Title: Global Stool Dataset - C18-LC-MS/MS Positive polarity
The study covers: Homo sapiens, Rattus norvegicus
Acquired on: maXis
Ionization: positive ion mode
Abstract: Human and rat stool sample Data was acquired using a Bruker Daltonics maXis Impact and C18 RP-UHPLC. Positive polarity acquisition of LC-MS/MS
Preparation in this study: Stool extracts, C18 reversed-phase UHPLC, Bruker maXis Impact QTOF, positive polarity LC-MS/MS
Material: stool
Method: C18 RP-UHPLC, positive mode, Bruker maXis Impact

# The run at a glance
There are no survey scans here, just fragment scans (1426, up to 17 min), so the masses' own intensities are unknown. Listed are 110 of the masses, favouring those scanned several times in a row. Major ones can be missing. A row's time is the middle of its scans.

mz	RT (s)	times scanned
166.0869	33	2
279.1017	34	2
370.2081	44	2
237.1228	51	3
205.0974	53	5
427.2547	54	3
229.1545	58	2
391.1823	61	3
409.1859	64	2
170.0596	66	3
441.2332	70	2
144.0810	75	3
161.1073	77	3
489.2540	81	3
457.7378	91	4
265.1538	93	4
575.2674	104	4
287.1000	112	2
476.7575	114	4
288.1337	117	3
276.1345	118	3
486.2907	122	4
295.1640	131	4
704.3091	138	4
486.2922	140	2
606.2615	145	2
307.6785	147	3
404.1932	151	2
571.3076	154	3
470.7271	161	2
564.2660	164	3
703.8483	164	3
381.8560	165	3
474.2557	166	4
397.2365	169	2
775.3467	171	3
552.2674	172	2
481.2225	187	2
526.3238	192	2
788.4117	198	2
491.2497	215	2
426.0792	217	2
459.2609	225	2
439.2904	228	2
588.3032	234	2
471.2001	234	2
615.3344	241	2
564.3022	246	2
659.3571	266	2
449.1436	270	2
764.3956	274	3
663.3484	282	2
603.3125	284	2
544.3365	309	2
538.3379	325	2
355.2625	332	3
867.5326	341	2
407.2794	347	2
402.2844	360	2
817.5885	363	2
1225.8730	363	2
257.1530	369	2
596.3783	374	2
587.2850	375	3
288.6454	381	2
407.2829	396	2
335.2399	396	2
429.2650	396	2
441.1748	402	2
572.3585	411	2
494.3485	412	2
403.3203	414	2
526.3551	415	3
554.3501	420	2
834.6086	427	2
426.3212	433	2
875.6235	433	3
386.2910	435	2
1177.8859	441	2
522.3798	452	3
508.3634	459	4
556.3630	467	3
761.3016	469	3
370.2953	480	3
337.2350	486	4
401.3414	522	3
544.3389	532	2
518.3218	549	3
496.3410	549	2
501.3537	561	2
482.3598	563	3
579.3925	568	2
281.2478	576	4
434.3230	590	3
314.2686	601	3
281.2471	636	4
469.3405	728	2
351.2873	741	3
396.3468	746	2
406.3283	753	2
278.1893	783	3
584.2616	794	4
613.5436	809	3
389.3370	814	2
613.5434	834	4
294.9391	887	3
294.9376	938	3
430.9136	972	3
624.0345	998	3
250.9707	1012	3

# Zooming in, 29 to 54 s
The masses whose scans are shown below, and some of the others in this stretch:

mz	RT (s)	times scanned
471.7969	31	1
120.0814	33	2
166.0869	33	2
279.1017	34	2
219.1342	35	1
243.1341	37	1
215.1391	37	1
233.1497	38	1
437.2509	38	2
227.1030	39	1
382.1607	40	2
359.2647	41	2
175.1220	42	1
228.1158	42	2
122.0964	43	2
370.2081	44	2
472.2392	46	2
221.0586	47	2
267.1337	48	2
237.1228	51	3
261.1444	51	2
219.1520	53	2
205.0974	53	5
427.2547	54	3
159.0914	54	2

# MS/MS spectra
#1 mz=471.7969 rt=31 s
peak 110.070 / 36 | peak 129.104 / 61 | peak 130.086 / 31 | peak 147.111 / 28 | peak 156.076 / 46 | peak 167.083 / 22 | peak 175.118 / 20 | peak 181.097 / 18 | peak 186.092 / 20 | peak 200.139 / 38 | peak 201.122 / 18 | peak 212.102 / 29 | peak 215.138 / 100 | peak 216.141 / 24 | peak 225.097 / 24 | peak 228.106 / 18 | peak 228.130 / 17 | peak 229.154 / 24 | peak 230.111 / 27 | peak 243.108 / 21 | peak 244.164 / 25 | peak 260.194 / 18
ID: By mass alone: 156.076 C6H10N3O2+, 147.111 C6H15N2O2+. Formula: undetermined. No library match.

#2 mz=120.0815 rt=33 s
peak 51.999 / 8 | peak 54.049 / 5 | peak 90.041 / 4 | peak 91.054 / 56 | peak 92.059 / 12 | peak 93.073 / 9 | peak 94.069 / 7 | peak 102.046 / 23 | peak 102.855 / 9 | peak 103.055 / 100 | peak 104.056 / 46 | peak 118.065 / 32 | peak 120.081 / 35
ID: Ion formula C8H10N+; adduct and structure open. Possibly formed in the source. (p = 1.00).
Peak assignments: m/z 120.081 C8H10N+ precursor; m/z 103.055 C8H7+; m/z 102.046 C8H6+•; m/z 91.054 C7H7+

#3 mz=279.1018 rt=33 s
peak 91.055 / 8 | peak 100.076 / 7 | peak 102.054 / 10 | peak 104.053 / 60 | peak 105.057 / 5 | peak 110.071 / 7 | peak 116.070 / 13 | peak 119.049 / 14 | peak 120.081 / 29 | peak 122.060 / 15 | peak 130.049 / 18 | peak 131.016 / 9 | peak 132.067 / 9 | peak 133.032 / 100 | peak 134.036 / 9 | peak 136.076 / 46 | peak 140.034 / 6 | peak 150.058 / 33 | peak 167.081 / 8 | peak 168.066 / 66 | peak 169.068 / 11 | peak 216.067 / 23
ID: [M+H]+ of C10H18N2O5S, probably gamma-Glutamylmethionine, CSCCC(NC(=O)CCC(N)C(=O)O)C(=O)O. (p = 0.73). Likely class: Carboxylic acids and derivatives.
Possible structures for C10H18N2O5S [M+H]+ (probability): gamma-Glutamylmethionine, CSCCC(NC(=O)CCC(N)C(=O)O)C(=O)O (0.73); other (0.27)
Peak assignments: m/z 216.067 C9H14NO3S+; m/z 168.066 C8H10NO3+; m/z 167.081 C8H11N2O2+; m/z 150.058 C5H12NO2S+ (*NC(CCSC)C(=O)O); m/z 140.034 C6H6NO3+; m/z 136.076 C8H10NO+; m/z 133.032 C5H9O2S+ (*C(CCSC)C(=O)O); m/z 131.016 C5H7O2S+; m/z 130.049 C5H8NO3+ (*C(=O)CCC(N)C(=O)O); m/z 122.060 C7H8NO+; m/z 120.081 C8H10N+; m/z 119.049 C8H7O+; m/z 116.070 C5H10NO2+; m/z 104.053 C4H10NS+; m/z 102.054 C4H8NO2+ (*CCC(N)C(=O)O); m/z 100.076 C5H10NO+; m/z 91.055 C7H7+

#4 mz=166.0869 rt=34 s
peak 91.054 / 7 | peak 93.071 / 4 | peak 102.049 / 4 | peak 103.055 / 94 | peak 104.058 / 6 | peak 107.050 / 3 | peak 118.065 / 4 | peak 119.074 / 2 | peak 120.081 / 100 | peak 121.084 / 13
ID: Phenylalanine, NC(Cc1ccccc1)C(=O)O; C9H11NO2, [M+H]+. No standard was run. (p = 0.93).
Possible structures for C9H11NO2 [M+H]+ (probability): Phenylalanine, NC(Cc1ccccc1)C(=O)O (0.93); other (0.07)
Peak assignments: m/z 120.081 C8H10N+ phenylalanine immonium; m/z 103.055 C8H7+; m/z 91.054 C7H7+ benzyl/tropylium

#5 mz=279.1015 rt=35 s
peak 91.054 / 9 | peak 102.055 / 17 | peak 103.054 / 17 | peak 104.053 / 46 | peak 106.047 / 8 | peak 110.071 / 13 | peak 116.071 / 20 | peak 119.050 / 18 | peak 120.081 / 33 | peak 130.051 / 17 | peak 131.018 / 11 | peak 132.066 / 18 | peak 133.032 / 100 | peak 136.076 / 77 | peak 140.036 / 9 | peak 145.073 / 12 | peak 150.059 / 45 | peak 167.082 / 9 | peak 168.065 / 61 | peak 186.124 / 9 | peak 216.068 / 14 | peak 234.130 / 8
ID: Tentatively gamma-Glutamylmethionine, CSCCC(NC(=O)CCC(N)C(=O)O)C(=O)O (C10H18N2O5S, [M+H]+). (p = 0.55).
Possible structures for C10H18N2O5S [M+H]+ (probability): gamma-Glutamylmethionine, CSCCC(NC(=O)CCC(N)C(=O)O)C(=O)O (0.55); other (0.45)
Peak assignments: m/z 216.068 C9H14NO3S+; m/z 168.065 C8H10NO3+; m/z 167.082 C8H11N2O2+; m/z 150.059 C5H12NO2S+; m/z 136.076 C8H10NO+; m/z 133.032 C5H9O2S+; m/z 132.066 C5H10NO3+; m/z 130.051 C5H8NO3+; m/z 120.081 C8H10N+; m/z 119.050 C8H7O+; m/z 116.071 C5H10NO2+; m/z 104.053 C4H10NS+; m/z 103.054 C8H7+; m/z 102.055 C4H8NO2+; m/z 91.054 C7H7+

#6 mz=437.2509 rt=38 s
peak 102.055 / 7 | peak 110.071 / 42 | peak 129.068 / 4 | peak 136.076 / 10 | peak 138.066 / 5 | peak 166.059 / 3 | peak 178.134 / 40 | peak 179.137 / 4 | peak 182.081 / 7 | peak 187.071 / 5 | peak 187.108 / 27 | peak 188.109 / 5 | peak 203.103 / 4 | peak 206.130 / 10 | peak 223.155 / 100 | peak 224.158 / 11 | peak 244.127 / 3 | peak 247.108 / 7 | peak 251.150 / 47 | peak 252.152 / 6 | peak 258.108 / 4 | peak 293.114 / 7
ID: Ion C20H33N6O5+, likely [M+H]+ of C20H32N6O5; structure open. (p = 0.94).
Possible structures for C20H32N6O5 [M+H]+ (probability): CCC(C)C(NC(=O)C(N)Cc1cnc[nH]1)C(=O)N1CCCC1C(=O)NC(C)C(=O)O (in silico) (0.09); CC(C)CC(NC(=O)C(N)Cc1cnc[nH]1)C(=O)N1CCCC1C(=O)NC(C)C(=O)O (in silico) (0.04); other (0.87)
Peak assignments: m/z 293.114 C14H17N2O5+; m/z 251.150 C12H19N4O2+; m/z 247.108 C13H15N2O3+; m/z 223.155 C11H19N4O+; m/z 187.108 C8H15N2O3+; m/z 182.081 C9H12NO3+; m/z 178.134 C10H16N3+; m/z 138.066 C6H8N3O+; m/z 136.076 C8H10NO+; m/z 110.071 C5H8N3+; m/z 102.055 C4H8NO2+

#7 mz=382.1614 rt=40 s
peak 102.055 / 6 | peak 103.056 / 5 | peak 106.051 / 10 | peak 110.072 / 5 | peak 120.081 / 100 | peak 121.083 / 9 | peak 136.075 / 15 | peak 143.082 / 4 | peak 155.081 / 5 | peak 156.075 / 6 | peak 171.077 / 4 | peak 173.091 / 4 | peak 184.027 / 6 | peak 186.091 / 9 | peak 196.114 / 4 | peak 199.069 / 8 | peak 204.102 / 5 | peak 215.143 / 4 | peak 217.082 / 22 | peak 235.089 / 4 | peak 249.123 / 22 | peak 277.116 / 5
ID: [M+H]+ of C17H23N3O7; probably Phe-Glu-Ser, NC(Cc1ccccc1)C(=O)NC(CCC(=O)O)C(=O)NC(CO)C(=O)O or a near isomer. (p = 0.79).
Peak assignments: m/z 277.116 C14H17N2O4+; m/z 249.123 C13H17N2O3+; m/z 217.082 C8H13N2O5+; m/z 215.143 C15H19O+; m/z 204.102 C12H14NO2+; m/z 186.091 C12H12NO+; m/z 155.081 C7H11N2O2+; m/z 143.082 C6H11N2O2+; m/z 136.075 C8H10NO+; m/z 120.081 C8H10N+; m/z 110.072 C5H8N3+; m/z 106.051 C3H8NO3+; m/z 102.055 C4H8NO2+

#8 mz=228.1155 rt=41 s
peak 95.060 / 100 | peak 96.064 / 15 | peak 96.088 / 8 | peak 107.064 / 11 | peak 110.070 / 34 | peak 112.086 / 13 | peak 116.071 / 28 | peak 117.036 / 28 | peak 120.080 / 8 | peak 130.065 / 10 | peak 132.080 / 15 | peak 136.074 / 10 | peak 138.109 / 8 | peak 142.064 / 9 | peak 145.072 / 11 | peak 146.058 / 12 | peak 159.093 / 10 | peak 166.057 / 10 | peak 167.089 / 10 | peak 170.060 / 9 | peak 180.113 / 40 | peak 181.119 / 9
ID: Losses from the precursor: CH4S to 180.113. By mass alone: 95.060 C5H7N2+. Tentative formulas, best first: C10H18N3OS+ 0.11. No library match.

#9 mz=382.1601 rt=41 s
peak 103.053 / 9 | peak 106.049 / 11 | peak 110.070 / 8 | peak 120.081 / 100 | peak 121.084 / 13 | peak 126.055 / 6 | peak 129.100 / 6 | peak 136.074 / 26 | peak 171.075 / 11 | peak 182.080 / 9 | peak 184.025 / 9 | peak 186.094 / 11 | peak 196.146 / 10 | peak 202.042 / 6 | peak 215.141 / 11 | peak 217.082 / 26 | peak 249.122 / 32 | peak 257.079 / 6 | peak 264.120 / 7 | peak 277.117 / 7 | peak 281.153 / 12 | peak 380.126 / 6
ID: [M+H]+ of C17H23N3O7; probably Phe-Glu-Ser, NC(Cc1ccccc1)C(=O)NC(CCC(=O)O)C(=O)NC(CO)C(=O)O or a near isomer. (p = 0.70).
Peak assignments: m/z 277.117 C14H17N2O4+; m/z 257.079 C15H13O4+; m/z 249.122 C13H17N2O3+; m/z 217.082 C8H13N2O5+; m/z 215.141 C13H17N3+•; m/z 182.080 C9H12NO3+; m/z 171.075 C7H11N2O3+; m/z 136.074 C8H10NO+; m/z 126.055 C6H8NO2+; m/z 120.081 C8H10N+; m/z 110.070 C5H8N3+; m/z 106.049 C3H8NO3+; m/z 103.053 C8H7+

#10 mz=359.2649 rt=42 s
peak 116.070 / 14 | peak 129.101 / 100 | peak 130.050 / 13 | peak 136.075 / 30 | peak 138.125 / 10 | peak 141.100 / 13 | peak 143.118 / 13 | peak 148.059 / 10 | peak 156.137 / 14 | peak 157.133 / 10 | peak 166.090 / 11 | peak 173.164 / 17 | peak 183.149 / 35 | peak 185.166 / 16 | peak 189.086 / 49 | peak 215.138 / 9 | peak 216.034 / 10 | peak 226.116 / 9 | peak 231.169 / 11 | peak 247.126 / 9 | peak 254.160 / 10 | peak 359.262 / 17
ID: Ion formula probably C17H35N4O4+. A better scan would help confirm this. (p = 0.78).
Possible structures for C17H34N4O4 [M+H]+ (probability): Lys-Val-Leu, CC(C)CC(NC(=O)C(NC(=O)C(N)CCCCN)C(C)C)C(=O)O (0.19); Val-Lys-Leu, CC(C)CC(NC(=O)C(CCCCN)NC(=O)C(N)C(C)C)C(=O)O (0.08); Lys-Val-Ile, CCC(C)C(NC(=O)C(NC(=O)C(N)CCCCN)C(C)C)C(=O)O (0.07); Val-Lys-Ile, CCC(C)C(NC(=O)C(CCCCN)NC(=O)C(N)C(C)C)C(=O)O (0.03); other (0.63)
Peak assignments: m/z 359.262 C17H35N4O4+ precursor; m/z 231.169 C11H23N2O3+; m/z 215.138 C10H19N2O3+; m/z 189.086 C7H13N2O4+; m/z 183.149 C10H19N2O+; m/z 173.164 C9H21N2O+; m/z 157.133 C8H17N2O+; m/z 143.118 C7H15N2O+; m/z 136.075 C8H10NO+; m/z 130.050 C5H8NO3+; m/z 129.101 C6H13N2O+; m/z 116.070 C5H10NO2+

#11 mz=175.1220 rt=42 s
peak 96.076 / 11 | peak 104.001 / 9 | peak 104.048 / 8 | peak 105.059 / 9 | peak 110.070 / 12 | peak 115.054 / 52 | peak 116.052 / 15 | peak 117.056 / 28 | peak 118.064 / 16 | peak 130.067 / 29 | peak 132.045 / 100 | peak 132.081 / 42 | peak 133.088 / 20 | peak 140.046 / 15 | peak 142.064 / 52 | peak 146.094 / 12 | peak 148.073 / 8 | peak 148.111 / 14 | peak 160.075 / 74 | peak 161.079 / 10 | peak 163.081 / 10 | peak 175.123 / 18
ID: Losses from the precursor: HCN to 148.111. By mass alone: 132.081 C9H10N+, 115.054 C9H7+. Formula: undetermined. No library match.

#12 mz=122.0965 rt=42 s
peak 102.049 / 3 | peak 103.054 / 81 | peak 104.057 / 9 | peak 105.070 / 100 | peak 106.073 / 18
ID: Ion formula probably C8H12N+. Possibly formed in the source. (p = 0.87).
Peak assignments: m/z 105.070 C8H9+

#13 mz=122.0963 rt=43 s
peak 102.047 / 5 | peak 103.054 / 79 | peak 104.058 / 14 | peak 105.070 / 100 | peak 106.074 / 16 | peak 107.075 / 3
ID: Ion formula C8H12N+; adduct and structure open. Possibly formed in the source. Much of the strong signal is not assigned to this ion.

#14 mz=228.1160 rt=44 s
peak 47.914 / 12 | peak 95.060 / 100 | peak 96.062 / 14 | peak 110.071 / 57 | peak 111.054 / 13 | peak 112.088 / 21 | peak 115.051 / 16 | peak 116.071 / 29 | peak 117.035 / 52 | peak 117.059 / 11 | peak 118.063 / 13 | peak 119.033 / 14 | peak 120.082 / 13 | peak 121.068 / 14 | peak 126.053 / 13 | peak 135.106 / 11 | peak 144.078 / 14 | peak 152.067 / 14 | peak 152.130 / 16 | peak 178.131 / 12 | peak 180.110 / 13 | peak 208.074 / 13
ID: By mass alone: 120.082 C8H10N+, 95.060 C5H7N2+. Tentative formulas, best first: C10H18N3OS+ 0.08. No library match.

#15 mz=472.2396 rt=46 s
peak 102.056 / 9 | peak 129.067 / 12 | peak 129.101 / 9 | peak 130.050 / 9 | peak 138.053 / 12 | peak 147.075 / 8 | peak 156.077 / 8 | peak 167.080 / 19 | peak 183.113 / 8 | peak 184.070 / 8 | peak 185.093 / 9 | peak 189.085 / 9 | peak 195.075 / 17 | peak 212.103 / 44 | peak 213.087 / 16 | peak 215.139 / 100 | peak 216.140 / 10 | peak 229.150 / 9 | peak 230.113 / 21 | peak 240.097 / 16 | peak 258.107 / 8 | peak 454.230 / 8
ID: By mass alone: 147.075 C5H11N2O3+, 130.050 C5H8NO3+, 102.056 C4H8NO2+. Tentative formulas, best first: C20H34N5O8+ 0.17. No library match.

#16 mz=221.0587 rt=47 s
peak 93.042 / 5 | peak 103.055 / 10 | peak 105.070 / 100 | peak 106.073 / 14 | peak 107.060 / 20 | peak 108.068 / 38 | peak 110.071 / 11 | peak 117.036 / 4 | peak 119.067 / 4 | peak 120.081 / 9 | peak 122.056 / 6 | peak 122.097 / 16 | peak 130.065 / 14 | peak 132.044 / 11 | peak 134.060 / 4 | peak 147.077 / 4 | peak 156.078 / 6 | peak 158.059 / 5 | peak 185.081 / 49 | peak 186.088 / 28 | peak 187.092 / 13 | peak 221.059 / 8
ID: Ion C10H10ClN4+, likely [M+H]+ of C10H9ClN4; structure open. (p = 0.78).
Peak assignments: m/z 221.059 C10H10ClN4+ precursor; m/z 185.081 C10H9N4+; m/z 130.065 C9H8N+; m/z 120.081 C8H10N+; m/z 108.068 C6H8N2+•; m/z 107.060 C6H7N2+; m/z 105.070 C8H9+; m/z 103.055 C8H7+

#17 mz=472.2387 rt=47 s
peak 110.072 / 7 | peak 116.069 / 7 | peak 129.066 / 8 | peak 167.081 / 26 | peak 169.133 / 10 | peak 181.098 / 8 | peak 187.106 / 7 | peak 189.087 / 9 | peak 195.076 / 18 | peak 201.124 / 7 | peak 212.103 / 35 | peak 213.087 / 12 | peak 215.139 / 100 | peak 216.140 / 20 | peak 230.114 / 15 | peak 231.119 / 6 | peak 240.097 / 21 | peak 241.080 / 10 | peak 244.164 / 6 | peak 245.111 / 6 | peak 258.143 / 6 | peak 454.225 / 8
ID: Ion formula probably C20H34N5O8+. The call may need more than this one scan. (p = 0.63).
Peak assignments: m/z 258.143 C11H20N3O4+; m/z 244.164 C11H22N3O3+; m/z 240.097 C10H14N3O4+; m/z 215.139 C10H19N2O3+; m/z 213.087 C9H13N2O4+; m/z 212.103 C9H14N3O3+; m/z 201.124 C9H17N2O3+; m/z 195.076 C9H11N2O3+; m/z 189.087 C7H13N2O4+; m/z 181.098 C9H13N2O2+; m/z 169.133 C9H17N2O+; m/z 167.081 C8H11N2O2+; m/z 129.066 C5H9N2O2+; m/z 110.072 C5H8N3+

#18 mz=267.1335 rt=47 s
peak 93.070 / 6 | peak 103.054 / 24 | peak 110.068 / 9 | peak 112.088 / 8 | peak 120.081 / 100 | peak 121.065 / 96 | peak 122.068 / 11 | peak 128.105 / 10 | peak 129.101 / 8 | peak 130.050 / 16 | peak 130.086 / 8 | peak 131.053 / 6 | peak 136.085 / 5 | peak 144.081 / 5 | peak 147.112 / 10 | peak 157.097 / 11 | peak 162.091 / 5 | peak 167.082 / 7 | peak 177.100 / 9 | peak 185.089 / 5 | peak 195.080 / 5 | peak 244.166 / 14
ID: Ion formula probably C13H19N2O4+. (p = 0.57).
Peak assignments: m/z 167.082 C8H11N2O2+; m/z 162.091 C10H12NO+; m/z 157.097 C7H13N2O2+; m/z 147.112 C6H15N2O2+; m/z 144.081 C10H10N+; m/z 130.086 C6H12NO2+; m/z 130.050 C5H8NO3+; m/z 129.101 C6H13N2O+; m/z 121.065 C8H9O+; m/z 120.081 C8H10N+; m/z 103.054 C8H7+; m/z 93.070 C7H9+

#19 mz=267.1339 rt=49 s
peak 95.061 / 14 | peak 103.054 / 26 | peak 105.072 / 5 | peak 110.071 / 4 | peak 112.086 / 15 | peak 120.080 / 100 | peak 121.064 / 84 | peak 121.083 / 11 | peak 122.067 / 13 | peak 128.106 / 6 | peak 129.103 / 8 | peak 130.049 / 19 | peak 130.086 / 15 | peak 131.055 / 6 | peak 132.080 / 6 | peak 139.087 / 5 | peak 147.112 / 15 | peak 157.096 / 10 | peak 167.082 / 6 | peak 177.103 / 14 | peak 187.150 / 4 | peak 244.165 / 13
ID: Ion formula probably C13H19N2O4+. (p = 0.54).
Peak assignments: m/z 177.103 C10H13N2O+; m/z 167.082 C8H11N2O2+; m/z 157.096 C7H13N2O2+; m/z 147.112 C6H15N2O2+; m/z 139.087 C7H11N2O+; m/z 132.080 C9H10N+; m/z 130.086 C6H12NO2+; m/z 130.049 C5H8NO3+; m/z 129.103 C6H13N2O+; m/z 128.106 C7H14NO+; m/z 121.064 C8H9O+; m/z 120.080 C8H10N+; m/z 103.054 C8H7+; m/z 95.061 C5H7N2+

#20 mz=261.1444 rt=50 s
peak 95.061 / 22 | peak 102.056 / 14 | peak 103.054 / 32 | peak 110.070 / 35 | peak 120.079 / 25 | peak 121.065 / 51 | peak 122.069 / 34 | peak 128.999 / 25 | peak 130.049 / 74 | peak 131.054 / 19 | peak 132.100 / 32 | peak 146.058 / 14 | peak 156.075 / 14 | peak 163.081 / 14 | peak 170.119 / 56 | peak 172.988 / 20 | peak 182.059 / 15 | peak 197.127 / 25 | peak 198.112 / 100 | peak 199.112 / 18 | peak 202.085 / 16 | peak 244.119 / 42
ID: Ion C11H21N2O5+, likely [M+H]+ of C11H20N2O5; structure open. (p = 0.79).
Possible structures for C11H20N2O5 [M+H]+ (probability): gamma-Glu-Ile, CCC(C)C(NC(=O)CCC(N)C(=O)O)C(=O)O (0.23); 2-[[(4S)-4-amino-4-carboxybutanoyl]amino]hexanoic acid, CCCCC(NC(=O)CCC(N)C(=O)O)C(=O)O (0.12); gamma-Glutamylleucine, CC(C)CC(NC(=O)CCC(N)C(=O)O)C(=O)O (0.07); Glu-Leu, CC(C)CC(NC(=O)C(N)CCC(=O)O)C(=O)O (0.05); other (0.53)
Peak assignments: m/z 244.119 C11H18NO5+; m/z 198.112 C10H16NO3+; m/z 130.049 C5H8NO3+; m/z 121.065 C8H9O+; m/z 103.054 C8H7+; m/z 95.061 C5H7N2+

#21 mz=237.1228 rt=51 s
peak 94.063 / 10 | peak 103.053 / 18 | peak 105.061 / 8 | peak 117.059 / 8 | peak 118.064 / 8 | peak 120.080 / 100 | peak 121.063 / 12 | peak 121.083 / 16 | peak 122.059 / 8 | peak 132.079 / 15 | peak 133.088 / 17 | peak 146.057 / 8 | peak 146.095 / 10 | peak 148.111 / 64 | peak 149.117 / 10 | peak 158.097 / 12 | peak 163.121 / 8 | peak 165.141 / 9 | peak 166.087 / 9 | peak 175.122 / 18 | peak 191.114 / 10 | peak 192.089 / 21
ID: Ion C12H17N2O3+, likely [M+H]+ of C12H16N2O3; structure open. (p = 0.85).
Peak assignments: m/z 192.089 C10H12N2O2+•; m/z 175.122 C11H15N2+; m/z 166.087 C9H12NO2+; m/z 158.097 C11H12N+; m/z 148.111 C10H14N+; m/z 122.059 C7H8NO+; m/z 120.080 C8H10N+; m/z 118.064 C8H8N+

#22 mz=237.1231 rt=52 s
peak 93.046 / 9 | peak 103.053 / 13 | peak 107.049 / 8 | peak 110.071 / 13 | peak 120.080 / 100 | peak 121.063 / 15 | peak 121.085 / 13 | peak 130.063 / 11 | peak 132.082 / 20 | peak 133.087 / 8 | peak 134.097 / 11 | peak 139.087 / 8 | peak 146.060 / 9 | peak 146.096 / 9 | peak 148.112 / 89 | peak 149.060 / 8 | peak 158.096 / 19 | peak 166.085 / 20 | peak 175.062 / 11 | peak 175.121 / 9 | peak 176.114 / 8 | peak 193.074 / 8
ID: Ion C12H17N2O3+, likely [M+H]+ of C12H16N2O3; structure open. (p = 0.80).
Peak assignments: m/z 175.062 C10H9NO2+•; m/z 166.085 C9H12NO2+; m/z 158.096 C11H12N+; m/z 149.060 C9H9O2+; m/z 148.112 C10H14N+; m/z 146.096 C10H12N+; m/z 146.060 C9H8NO+; m/z 139.087 C7H11N2O+; m/z 134.097 C9H12N+; m/z 120.080 C8H10N+; m/z 107.049 C7H7O+; m/z 103.053 C8H7+; m/z 93.046 C5H5N2+

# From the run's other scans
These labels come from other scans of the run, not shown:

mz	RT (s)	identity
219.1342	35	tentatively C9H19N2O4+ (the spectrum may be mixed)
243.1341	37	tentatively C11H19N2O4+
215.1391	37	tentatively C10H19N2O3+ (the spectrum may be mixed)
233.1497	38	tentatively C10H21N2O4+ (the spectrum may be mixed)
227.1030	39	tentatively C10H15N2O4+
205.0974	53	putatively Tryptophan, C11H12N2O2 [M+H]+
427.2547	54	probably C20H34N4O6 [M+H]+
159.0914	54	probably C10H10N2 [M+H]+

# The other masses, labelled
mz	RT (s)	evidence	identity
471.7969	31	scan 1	unknown
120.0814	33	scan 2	C8H10N+
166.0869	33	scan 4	Phenylalanine, C9H11NO2 [M+H]+
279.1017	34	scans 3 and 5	likely gamma-Glutamylmethionine, C10H18N2O5S [M+H]+
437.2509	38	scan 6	probably C20H32N6O5 [M+H]+
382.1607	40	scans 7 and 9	likely Phe-Glu-Ser or an isomer, C17H23N3O7 [M+H]+
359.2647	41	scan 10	tentatively C17H35N4O4+
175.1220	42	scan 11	unknown
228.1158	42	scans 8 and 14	unknown
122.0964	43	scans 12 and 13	tentatively C8H12N+
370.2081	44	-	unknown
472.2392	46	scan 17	tentatively C20H34N5O8+
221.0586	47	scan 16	probably C10H9ClN4 [M+H]+
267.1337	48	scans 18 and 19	tentatively C13H19N2O4+
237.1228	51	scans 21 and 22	probably C12H16N2O3 [M+H]+
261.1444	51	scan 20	probably C11H20N2O5 [M+H]+
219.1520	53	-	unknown